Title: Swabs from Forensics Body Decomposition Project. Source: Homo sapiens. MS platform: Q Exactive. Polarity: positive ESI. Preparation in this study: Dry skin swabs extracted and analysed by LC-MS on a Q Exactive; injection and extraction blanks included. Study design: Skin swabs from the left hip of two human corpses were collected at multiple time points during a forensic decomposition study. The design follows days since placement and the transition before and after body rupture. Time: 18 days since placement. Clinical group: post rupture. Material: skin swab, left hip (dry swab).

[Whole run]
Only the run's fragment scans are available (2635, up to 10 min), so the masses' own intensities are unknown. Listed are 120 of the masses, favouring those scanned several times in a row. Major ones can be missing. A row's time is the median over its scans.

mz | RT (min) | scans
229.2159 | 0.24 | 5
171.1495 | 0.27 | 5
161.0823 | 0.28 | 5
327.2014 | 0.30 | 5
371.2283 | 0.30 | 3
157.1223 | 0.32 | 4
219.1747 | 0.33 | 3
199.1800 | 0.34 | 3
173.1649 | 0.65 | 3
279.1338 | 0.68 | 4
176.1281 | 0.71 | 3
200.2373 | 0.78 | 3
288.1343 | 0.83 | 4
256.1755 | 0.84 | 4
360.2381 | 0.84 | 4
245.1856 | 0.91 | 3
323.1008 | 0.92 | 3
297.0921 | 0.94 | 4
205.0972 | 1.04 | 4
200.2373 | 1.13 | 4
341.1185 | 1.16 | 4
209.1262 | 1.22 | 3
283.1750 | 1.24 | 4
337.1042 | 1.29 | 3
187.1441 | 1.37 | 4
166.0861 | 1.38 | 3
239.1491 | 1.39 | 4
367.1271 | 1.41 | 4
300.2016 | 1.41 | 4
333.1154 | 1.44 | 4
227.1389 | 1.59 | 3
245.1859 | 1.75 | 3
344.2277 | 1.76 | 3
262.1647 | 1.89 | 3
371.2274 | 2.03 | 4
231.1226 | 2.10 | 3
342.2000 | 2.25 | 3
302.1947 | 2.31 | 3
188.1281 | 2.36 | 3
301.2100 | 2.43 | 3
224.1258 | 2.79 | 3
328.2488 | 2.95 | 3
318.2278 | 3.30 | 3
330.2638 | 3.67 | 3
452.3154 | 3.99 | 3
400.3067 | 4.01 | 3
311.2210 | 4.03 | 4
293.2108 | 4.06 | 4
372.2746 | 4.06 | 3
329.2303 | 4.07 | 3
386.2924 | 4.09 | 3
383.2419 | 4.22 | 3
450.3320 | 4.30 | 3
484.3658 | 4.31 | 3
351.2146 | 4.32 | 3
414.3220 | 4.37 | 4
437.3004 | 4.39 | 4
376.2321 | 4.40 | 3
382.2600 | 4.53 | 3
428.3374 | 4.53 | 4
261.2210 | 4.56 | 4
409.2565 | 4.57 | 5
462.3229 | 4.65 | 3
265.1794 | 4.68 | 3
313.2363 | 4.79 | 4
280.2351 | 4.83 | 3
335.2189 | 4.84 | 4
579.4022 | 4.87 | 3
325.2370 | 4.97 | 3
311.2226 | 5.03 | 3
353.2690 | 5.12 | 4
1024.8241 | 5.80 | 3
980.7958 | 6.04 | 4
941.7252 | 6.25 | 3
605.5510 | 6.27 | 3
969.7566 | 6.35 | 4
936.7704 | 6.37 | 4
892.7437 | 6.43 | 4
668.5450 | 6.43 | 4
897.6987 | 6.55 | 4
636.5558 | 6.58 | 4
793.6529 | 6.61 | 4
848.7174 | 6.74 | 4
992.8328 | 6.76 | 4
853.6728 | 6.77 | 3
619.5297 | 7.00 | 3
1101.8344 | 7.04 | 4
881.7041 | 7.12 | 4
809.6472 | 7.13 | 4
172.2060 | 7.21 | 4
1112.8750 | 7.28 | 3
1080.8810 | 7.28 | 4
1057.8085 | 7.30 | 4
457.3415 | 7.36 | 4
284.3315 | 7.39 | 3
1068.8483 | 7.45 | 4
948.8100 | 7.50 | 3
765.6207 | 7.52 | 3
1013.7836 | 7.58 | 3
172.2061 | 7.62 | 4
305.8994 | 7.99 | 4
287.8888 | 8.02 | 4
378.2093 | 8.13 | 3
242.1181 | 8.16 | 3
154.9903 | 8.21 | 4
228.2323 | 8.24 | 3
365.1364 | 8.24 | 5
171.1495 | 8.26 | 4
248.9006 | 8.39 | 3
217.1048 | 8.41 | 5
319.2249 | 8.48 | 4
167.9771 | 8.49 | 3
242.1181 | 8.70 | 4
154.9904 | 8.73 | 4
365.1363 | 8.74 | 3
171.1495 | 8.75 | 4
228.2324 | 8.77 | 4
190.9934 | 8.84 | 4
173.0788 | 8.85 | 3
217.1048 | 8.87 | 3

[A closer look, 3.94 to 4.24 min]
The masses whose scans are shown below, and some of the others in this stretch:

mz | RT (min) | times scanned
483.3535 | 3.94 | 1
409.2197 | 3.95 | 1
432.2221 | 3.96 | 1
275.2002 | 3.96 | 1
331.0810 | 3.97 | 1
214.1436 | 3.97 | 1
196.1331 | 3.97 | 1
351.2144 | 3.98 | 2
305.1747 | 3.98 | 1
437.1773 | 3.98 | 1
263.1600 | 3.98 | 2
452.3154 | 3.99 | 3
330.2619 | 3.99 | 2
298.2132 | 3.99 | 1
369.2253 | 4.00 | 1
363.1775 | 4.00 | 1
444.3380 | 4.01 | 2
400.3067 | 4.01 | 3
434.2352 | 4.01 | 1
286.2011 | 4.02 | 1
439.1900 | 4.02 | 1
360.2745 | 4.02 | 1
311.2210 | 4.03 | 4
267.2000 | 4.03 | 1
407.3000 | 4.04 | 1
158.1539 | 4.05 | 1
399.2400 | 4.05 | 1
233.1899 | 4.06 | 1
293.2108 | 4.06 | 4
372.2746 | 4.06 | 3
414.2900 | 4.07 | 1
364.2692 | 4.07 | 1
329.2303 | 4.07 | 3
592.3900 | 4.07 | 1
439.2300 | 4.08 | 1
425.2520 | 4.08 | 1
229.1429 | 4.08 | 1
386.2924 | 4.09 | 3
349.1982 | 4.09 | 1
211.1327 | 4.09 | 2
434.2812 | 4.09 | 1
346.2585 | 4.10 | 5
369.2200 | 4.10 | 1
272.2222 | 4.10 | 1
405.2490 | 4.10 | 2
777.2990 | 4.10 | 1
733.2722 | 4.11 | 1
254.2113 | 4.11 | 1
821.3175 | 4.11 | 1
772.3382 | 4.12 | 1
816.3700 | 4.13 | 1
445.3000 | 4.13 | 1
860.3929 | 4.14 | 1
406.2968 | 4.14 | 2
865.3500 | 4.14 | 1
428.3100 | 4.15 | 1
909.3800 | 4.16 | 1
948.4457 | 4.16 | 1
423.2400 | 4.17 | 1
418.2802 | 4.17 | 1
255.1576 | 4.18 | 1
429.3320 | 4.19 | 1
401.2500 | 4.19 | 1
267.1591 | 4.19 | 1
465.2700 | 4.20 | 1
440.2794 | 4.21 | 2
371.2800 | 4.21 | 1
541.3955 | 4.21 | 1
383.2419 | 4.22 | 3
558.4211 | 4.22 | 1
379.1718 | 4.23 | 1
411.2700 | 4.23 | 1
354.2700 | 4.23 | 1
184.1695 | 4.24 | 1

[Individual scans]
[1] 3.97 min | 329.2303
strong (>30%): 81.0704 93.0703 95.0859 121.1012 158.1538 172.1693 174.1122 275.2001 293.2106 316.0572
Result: Precursor loses 2 H2O to 293.2106, 3 H2O to 275.2001. Small ions: 95.0859 C7H11+, 93.0703 C7H9+, 81.0704 C6H9+. Formula: undetermined. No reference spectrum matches.

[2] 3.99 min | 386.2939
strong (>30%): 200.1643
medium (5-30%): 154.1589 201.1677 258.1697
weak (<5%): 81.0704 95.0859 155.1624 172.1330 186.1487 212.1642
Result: Small ions: 154.1589 C10H20N+. Formula: undetermined. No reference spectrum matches.

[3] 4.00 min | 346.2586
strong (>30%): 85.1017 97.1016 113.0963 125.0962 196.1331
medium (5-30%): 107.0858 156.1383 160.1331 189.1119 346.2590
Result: Ion formula C18H36NO5+; adduct and structure open. This scan alone may not settle the call.
Fragment ions: m/z 346.2590 C18H36NO5+ (precursor) | m/z 189.1119 C9H17O4+ | m/z 160.1331 C8H18NO2+ | m/z 156.1383 C9H18NO+ | m/z 125.0962 C8H13O+ | m/z 113.0963 C7H13O+ | m/z 107.0858 C8H11+ | m/z 97.1016 C7H13+ | m/z 85.1017 C6H13+

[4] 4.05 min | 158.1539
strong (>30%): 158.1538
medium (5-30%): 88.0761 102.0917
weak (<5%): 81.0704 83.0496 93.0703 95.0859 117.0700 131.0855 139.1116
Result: Likely formula C9H19NO ([M+H]+, ion C9H20NO+).
Fragment ions: m/z 158.1538 C9H20NO+ (precursor) | m/z 102.0917 C5H12NO+ loss of C4H8 | m/z 95.0859 C7H11+ | m/z 88.0761 C4H10NO+ loss of C5H10 | m/z 83.0496 C5H7O+ | m/z 81.0704 C6H9+

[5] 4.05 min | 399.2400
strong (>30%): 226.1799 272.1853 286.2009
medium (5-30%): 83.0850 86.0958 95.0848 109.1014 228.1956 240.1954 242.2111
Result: Small ions: 109.1014 C8H13+, 86.0958 C5H12N+, 83.0850 C6H11+. Formula: undetermined. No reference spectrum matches.

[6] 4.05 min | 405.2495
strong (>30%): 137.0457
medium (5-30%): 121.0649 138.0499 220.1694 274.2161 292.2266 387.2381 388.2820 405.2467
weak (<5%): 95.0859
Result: Likely formula C21H32N4O4 ([M+H]+, ion C21H33N4O4+). This scan alone may not settle the call.
Fragment ions: m/z 405.2467 C21H33N4O4+ (precursor) | m/z 387.2381 C21H31N4O3+ loss of H2O | m/z 292.2266 C18H30NO2+ | m/z 274.2161 C18H28NO+ | m/z 220.1694 C14H22NO+ | m/z 137.0457 C5H5N4O+ | m/z 121.0649 C8H9O+

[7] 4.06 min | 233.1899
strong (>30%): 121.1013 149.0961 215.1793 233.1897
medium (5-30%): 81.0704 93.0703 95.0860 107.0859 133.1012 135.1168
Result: Ion formula C16H25O+; adduct and structure open.
Fragment ions: m/z 233.1897 C16H25O+ (precursor) | m/z 215.1793 C16H23+ loss of H2O | m/z 149.0961 C10H13O+ loss of C6H12 | m/z 135.1168 C10H15+ loss of C6H10O | m/z 133.1012 C10H13+ | m/z 107.0859 C8H11+ | m/z 95.0860 C7H11+ | m/z 93.0703 C7H9+ | m/z 81.0704 C6H9+

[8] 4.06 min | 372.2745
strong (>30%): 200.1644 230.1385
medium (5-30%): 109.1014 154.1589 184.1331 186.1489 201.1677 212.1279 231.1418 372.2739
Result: Ion formula probably C20H38NO5+.
Fragment ions: m/z 372.2739 C20H38NO5+ (precursor) | m/z 230.1385 C11H20NO4+ | m/z 212.1279 C11H18NO3+ | m/z 200.1644 C11H22NO2+ | m/z 186.1489 C10H20NO2+ | m/z 184.1331 C10H18NO2+ | m/z 154.1589 C10H20N+ | m/z 109.1014 C8H13+

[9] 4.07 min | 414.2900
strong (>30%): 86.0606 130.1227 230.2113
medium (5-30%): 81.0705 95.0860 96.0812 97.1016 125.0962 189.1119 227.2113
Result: Small ions: 130.1227 C7H16NO+, 125.0962 C8H13O+, 97.1016 C7H13+, 96.0812 C6H10N+, 95.0860 C7H11+, 86.0606 C4H8NO+, 81.0705 C6H9+. Formula: undetermined. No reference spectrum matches.

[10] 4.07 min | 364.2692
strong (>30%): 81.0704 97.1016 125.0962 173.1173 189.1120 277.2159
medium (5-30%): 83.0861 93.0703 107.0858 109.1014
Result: Likely formula C18H34O6 ([M+NH4]+, ion C18H38NO6+).
Fragment ions: m/z 189.1120 C9H17O4+ | m/z 173.1173 C9H17O3+ | m/z 125.0962 C8H13O+ | m/z 109.1014 C8H13+ | m/z 107.0858 C8H11+ | m/z 97.1016 C7H13+ | m/z 93.0703 C7H9+ | m/z 83.0861 C6H11+ | m/z 81.0704 C6H9+

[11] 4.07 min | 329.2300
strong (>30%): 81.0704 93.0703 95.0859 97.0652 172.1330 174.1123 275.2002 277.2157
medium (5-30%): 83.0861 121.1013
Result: Precursor loses 3 H2O to 275.2002. Small ions: 97.0652 C6H9O+, 95.0859 C7H11+, 93.0703 C7H9+, 83.0861 C6H11+, 81.0704 C6H9+. Formula: undetermined. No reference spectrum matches.

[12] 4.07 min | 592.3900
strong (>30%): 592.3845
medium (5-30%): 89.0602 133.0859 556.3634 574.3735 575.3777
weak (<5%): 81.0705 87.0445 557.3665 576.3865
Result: Small ions: 89.0602 C4H9O2+, 87.0445 C4H7O2+, 81.0705 C6H9+. Formula: undetermined. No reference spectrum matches.

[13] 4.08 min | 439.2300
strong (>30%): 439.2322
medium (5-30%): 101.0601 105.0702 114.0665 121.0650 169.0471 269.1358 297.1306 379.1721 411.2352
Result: Ion formula probably C19H31N6O6+. This spectrum alone may not be enough to confirm it.
Fragment ions: m/z 439.2322 C19H31N6O6+ (precursor) | m/z 411.2352 C18H31N6O5+ loss of CO | m/z 379.1721 C16H23N6O5+ loss of C3H8O | m/z 297.1306 C11H17N6O4+ | m/z 269.1358 C10H17N6O3+ | m/z 121.0650 C8H9O+ | m/z 114.0665 C4H8N3O+ | m/z 105.0702 C8H9+ | m/z 101.0601 C5H9O2+
Ranked candidates for C19H30N6O6 [M+H]+: CC(NC(=O)C1CCCN1C(=O)CNC(=O)C(C)NC(=O)C1CCCN1C=O)C(N)=O (in silico): 0.12 | not listed: 0.88

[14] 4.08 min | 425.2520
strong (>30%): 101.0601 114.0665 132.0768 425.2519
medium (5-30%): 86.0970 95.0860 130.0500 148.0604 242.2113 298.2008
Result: Small ions: 130.0500 C5H8NO3+, 114.0665 C4H8N3O+, 101.0601 C5H9O2+, 95.0860 C7H11+, 86.0970 C5H12N+. Formula: undetermined. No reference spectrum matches.

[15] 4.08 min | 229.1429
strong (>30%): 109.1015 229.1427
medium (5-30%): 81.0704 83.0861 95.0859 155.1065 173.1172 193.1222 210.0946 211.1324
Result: Ion formula C12H21O4+; adduct and structure open.
Fragment ions: m/z 229.1427 C12H21O4+ (precursor) | m/z 211.1324 C12H19O3+ loss of H2O | m/z 193.1222 C12H17O2+ loss of 2 H2O | m/z 173.1172 C9H17O3+ loss of C3H4O | m/z 155.1065 C9H15O2+ loss of C3H6O2 | m/z 109.1015 C8H13+ | m/z 95.0859 C7H11+ | m/z 83.0861 C6H11+ | m/z 81.0704 C6H9+

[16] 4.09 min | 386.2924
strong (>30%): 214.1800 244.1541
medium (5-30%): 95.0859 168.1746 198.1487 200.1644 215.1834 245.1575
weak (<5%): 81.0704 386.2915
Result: Ion formula probably C21H40NO5+.
Fragment ions: m/z 386.2915 C21H40NO5+ (precursor) | m/z 244.1541 C12H22NO4+ | m/z 214.1800 C12H24NO2+ | m/z 200.1644 C11H22NO2+ | m/z 198.1487 C11H20NO2+ | m/z 168.1746 C11H22N+ | m/z 95.0859 C7H11+

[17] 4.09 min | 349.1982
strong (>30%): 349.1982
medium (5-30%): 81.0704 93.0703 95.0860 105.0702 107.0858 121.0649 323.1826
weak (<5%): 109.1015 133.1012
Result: Small ions: 133.1012 C10H13+, 121.0649 C8H9O+, 109.1015 C8H13+, 107.0858 C8H11+, 105.0702 C8H9+, 95.0860 C7H11+, 93.0703 C7H9+, 81.0704 C6H9+. Ranked ion formulas (unconfirmed): C18H30NaO5+ 0.15. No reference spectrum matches.

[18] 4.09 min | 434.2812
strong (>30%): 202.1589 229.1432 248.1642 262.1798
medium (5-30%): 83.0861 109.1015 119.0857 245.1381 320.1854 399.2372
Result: Small ions: 119.0857 C9H11+, 109.1015 C8H13+, 83.0861 C6H11+. Formula: undetermined. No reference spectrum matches.

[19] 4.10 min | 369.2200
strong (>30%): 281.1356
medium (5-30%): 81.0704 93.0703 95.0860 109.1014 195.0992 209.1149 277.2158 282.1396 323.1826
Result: Small ions: 109.1014 C8H13+, 95.0860 C7H11+, 93.0703 C7H9+, 81.0704 C6H9+. Formula: undetermined. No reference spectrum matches.

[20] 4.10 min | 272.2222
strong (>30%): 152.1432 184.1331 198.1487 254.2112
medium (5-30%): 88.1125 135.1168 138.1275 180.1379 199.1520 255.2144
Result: Likely formula C15H29NO3 ([M+H]+, ion C15H30NO3+).
Fragment ions: m/z 254.2112 C15H28NO2+ loss of H2O | m/z 198.1487 C11H20NO2+ loss of C4H10O | m/z 184.1331 C10H18NO2+ loss of C5H12O | m/z 152.1432 C10H18N+ | m/z 138.1275 C9H16N+ | m/z 135.1168 C10H15+ | m/z 88.1125 C5H14N+
Ranked candidates for C15H29NO3 [M+H]+: CCCCCNC(=O)CCCCCCCCC(=O)O (in silico): 0.07 | CCC(C)CNC(=O)CCCCCCCCC(=O)O (in silico): 0.05 | CC(C)CCNC(=O)CCCCCCCCC(=O)O (in silico): 0.04 | not listed: 0.84

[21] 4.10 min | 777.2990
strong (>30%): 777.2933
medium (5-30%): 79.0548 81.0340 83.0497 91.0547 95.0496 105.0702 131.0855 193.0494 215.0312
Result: Small ions: 131.0855 C10H11+, 105.0702 C8H9+, 95.0496 C6H7O+, 91.0547 C7H7+, 83.0497 C5H7O+, 81.0340 C5H5O+, 79.0548 C6H7+. Formula: undetermined. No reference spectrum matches.

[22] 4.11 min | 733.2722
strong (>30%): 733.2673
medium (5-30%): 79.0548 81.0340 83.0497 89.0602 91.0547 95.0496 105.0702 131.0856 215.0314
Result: Small ions: 131.0856 C10H11+, 105.0702 C8H9+, 95.0496 C6H7O+, 91.0547 C7H7+, 89.0602 C4H9O2+, 83.0497 C5H7O+, 81.0340 C5H5O+, 79.0548 C6H7+. Ranked ion formulas (unconfirmed): C36H45O16+ 0.23. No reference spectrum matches.

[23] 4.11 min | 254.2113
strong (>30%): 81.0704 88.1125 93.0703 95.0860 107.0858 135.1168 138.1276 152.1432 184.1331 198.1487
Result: Comes out with scan 20, and the two masses fit one molecule, C15H29NO3, as [M+H]+ there and [M+H-H2O]+ here. The ion is then C15H28NO2+.
Fragment ions: m/z 198.1487 C11H20NO2+ loss of C4H8 | m/z 184.1331 C10H18NO2+ loss of C5H10 | m/z 152.1432 C10H18N+ | m/z 138.1276 C9H16N+ | m/z 135.1168 C10H15+ | m/z 107.0858 C8H11+ | m/z 95.0860 C7H11+ | m/z 93.0703 C7H9+ | m/z 88.1125 C5H14N+ | m/z 81.0704 C6H9+

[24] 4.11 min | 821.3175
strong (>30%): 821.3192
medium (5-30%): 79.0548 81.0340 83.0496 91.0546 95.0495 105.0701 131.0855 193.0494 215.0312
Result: Ion formula probably C38H54NaO18+. This ion alone may not settle the call.
Fragment ions: m/z 821.3192 C38H54NaO18+ (precursor) | m/z 215.0312 C10H8NaO4+ | m/z 193.0494 C10H9O4+ | m/z 131.0855 C10H11+ | m/z 105.0701 C8H9+ | m/z 95.0495 C6H7O+ | m/z 91.0546 C7H7+ | m/z 83.0496 C5H7O+ | m/z 81.0340 C5H5O+ | m/z 79.0548 C6H7+

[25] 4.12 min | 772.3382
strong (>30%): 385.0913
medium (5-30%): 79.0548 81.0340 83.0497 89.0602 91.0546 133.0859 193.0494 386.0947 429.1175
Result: Ion formula probably C36H54NO17+.
Fragment ions: m/z 385.0913 C20H17O8+ | m/z 193.0494 C10H9O4+ | m/z 133.0859 C6H13O3+ | m/z 91.0546 C7H7+ | m/z 89.0602 C4H9O2+ | m/z 83.0497 C5H7O+ | m/z 81.0340 C5H5O+ | m/z 79.0548 C6H7+
Ranked candidates for C36H50O17 [M+NH4]+: O=C(OCCOCCOCCOCCO)c1ccc(C(=O)OCCOCCOC(=O)c2ccc(C(=O)OCCOCCOCCOCCO)cc2)cc1 (in silico): 0.10 | not listed: 0.90

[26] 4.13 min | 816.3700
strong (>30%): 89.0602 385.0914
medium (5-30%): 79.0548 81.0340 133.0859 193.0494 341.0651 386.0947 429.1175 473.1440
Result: Small ions: 89.0602 C4H9O2+, 81.0340 C5H5O+, 79.0548 C6H7+. Formula: undetermined. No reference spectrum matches.

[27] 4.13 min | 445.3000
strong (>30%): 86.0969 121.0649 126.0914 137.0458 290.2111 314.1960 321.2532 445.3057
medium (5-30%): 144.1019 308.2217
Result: Small ions: 126.0914 C7H12NO+, 121.0649 C8H9O+, 86.0969 C5H12N+. Formula: undetermined. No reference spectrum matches.

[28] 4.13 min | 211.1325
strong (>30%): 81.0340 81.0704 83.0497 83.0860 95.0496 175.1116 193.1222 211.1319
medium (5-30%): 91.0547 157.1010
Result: Ion formula C12H19O3+; adduct and structure open.
Fragment ions: m/z 211.1319 C12H19O3+ (precursor) | m/z 193.1222 C12H17O2+ loss of H2O | m/z 175.1116 C12H15O+ loss of 2 H2O | m/z 157.1010 C12H13+ loss of 3 H2O | m/z 95.0496 C6H7O+ | m/z 91.0547 C7H7+ | m/z 83.0860 C6H11+ | m/z 83.0497 C5H7O+ | m/z 81.0704 C6H9+ | m/z 81.0340 C5H5O+

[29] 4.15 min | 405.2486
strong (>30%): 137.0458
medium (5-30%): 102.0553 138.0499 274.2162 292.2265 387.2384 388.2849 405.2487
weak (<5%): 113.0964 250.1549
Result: Ion formula probably C21H33N4O4+. This scan alone may not settle the call.
Fragment ions: m/z 405.2487 C21H33N4O4+ (precursor) | m/z 387.2384 C21H31N4O3+ loss of H2O | m/z 274.2162 C18H28NO+ | m/z 250.1549 C13H20N3O2+ | m/z 137.0458 C5H5N4O+ | m/z 113.0964 C7H13O+ | m/z 102.0553 C4H8NO2+

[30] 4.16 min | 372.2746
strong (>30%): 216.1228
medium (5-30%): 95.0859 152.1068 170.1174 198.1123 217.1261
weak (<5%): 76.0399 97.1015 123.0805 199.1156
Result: Ion formula probably C20H38NO5+.
Fragment ions: m/z 216.1228 C10H18NO4+ | m/z 198.1123 C10H16NO3+ | m/z 170.1174 C9H16NO2+ | m/z 152.1068 C9H14NO+ | m/z 95.0859 C7H11+ | m/z 76.0399 C2H6NO2+

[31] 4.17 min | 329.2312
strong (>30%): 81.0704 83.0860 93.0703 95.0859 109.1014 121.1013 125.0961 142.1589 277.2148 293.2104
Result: Tentatively the lipid FA 18:2;O3 (C18H32O5, [M+H]+).
Fragment ions: m/z 293.2104 C18H29O3+ loss of 2 H2O | m/z 125.0961 C8H13O+ | m/z 109.1014 C8H13+ | m/z 95.0859 C7H11+ | m/z 93.0703 C7H9+ | m/z 83.0860 C6H11+ | m/z 81.0704 C6H9+

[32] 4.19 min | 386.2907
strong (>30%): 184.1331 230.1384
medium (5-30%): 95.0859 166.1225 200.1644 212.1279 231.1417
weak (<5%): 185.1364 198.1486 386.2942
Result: Ion formula probably C21H40NO5+.
Fragment ions: m/z 386.2942 C21H40NO5+ (precursor) | m/z 230.1384 C11H20NO4+ | m/z 212.1279 C11H18NO3+ | m/z 200.1644 C11H22NO2+ | m/z 198.1486 C11H20NO2+ | m/z 184.1331 C10H18NO2+ | m/z 166.1225 C10H16NO+ | m/z 95.0859 C7H11+

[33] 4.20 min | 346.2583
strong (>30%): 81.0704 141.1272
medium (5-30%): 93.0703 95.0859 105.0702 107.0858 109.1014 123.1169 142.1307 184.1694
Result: Ion formula C18H36NO5+; adduct and structure open.
Fragment ions: m/z 184.1694 C11H22NO+ | m/z 141.1272 C9H17O+ | m/z 123.1169 C9H15+ | m/z 109.1014 C8H13+ | m/z 107.0858 C8H11+ | m/z 105.0702 C8H9+ | m/z 95.0859 C7H11+ | m/z 93.0703 C7H9+ | m/z 81.0704 C6H9+

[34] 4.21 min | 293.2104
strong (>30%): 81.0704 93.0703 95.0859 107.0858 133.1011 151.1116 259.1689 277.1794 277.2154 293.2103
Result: Ion formula C18H29O3+; adduct and structure open.
Fragment ions: m/z 293.2103 C18H29O3+ (precursor) | m/z 277.1794 C17H25O3+ loss of CH4 | m/z 259.1689 C17H23O2+ | m/z 151.1116 C10H15O+ | m/z 133.1011 C10H13+ | m/z 107.0858 C8H11+ | m/z 95.0859 C7H11+ | m/z 93.0703 C7H9+ | m/z 81.0704 C6H9+

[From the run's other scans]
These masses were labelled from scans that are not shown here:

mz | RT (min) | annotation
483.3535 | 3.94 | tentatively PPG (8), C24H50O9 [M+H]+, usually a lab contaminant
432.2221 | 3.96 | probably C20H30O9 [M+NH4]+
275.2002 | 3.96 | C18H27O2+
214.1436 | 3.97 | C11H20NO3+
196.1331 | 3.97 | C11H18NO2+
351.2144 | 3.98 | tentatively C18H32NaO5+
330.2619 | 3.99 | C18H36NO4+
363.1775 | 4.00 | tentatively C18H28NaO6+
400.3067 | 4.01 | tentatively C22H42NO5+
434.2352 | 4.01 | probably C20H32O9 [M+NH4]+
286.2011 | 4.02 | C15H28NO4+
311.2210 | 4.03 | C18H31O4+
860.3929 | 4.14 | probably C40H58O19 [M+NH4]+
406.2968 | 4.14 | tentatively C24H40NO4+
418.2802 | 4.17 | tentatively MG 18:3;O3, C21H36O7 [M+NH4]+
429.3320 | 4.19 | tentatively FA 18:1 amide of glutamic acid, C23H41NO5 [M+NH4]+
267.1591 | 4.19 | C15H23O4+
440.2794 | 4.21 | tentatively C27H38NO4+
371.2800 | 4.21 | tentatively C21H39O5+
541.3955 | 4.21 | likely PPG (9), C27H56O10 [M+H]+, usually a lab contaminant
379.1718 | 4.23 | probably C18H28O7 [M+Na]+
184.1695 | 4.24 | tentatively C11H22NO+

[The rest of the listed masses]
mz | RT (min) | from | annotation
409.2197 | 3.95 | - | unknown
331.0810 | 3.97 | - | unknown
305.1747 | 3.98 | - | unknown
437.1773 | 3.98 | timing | probably [M+Na]+ of the molecule that gives 432.2221 (C20H30O9)
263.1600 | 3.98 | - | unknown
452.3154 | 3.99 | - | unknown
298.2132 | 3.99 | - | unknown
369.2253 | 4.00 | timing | probably [M+Na]+ of the molecule that gives 364.2692 (C18H34O6)
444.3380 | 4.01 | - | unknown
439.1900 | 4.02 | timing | probably [M+Na]+ of the molecule that gives 434.2352 (C20H32O9)
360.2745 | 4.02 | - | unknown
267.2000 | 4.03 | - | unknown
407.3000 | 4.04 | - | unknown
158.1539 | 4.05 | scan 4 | probably C9H19NO [M+H]+
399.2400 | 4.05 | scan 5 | unknown
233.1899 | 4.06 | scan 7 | C16H25O+
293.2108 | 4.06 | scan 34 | C18H29O3+
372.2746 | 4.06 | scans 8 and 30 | tentatively C20H38NO5+
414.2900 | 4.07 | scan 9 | unknown
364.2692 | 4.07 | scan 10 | probably C18H34O6 [M+NH4]+
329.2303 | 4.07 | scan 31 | tentatively FA 18:2;O3, C18H32O5 [M+H]+
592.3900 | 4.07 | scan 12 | unknown
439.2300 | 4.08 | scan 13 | tentatively C19H31N6O6+
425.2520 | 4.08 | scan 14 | unknown
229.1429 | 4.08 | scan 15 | C12H21O4+
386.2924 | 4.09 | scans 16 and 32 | tentatively C21H40NO5+
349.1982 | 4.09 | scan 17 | unknown
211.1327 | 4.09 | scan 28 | C12H19O3+
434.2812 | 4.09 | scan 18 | unknown
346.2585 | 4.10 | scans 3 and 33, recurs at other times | probably C18H36NO5+ (perhaps background, or a peak's tail)
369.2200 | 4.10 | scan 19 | unknown
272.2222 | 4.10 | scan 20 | probably C15H29NO3 [M+H]+
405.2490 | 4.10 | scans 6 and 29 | probably C21H32N4O4 [M+H]+
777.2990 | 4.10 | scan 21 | unknown
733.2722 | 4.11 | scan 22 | unknown
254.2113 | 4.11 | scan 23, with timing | probably [M+H-H2O]+ of the molecule that gives 272.2222 (C15H29NO3)
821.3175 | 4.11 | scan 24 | tentatively C38H54NaO18+
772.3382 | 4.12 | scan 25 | tentatively C36H54NO17+
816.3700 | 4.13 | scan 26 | unknown
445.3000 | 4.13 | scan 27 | unknown
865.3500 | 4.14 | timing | probably [M+Na]+ of the molecule that gives 860.3929 (C40H58O19)
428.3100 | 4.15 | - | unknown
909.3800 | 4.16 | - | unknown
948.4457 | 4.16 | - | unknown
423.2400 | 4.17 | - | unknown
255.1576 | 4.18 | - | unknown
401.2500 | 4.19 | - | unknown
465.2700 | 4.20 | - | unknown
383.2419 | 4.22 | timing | probably [M+H-H2O]+ of the molecule that gives 418.2802 (tentatively MG 18:3;O3)
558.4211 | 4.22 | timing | probably [M+NH4]+ of the molecule that gives 541.3955 (likely PPG (9)), usually a lab contaminant
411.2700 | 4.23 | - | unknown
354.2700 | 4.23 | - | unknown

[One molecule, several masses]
- At 3.96 min, 2 masses probably come from one molecule, C20H30O9: 432.2221 [M+NH4]+ and 437.1773 [M+Na]+.
- At 4.01 min, 2 masses probably come from one molecule, C20H32O9: 434.2352 [M+NH4]+ and 439.1900 [M+Na]+.
- At 4.07 min, 2 masses probably come from one molecule, C18H34O6: 364.2692 [M+NH4]+ and 369.2253 [M+Na]+.
- At 4.10 min, 2 masses probably come from one molecule, C15H29NO3: 272.2222 [M+H]+ and 254.2113 [M+H-H2O]+.
- At 4.14 min, 2 masses probably come from one molecule, C40H58O19: 860.3929 [M+NH4]+ and 865.3500 [M+Na]+.
- At 4.17 min, 2 masses probably come from one molecule, tentatively MG 18:3;O3 (C21H36O7): 418.2802 [M+NH4]+ and 383.2419 [M+H-H2O]+.
- At 4.21 min, 2 masses probably come from one molecule, likely PPG (9) (C27H56O10), usually a lab contaminant: 541.3955 [M+H]+ and 558.4211 [M+NH4]+.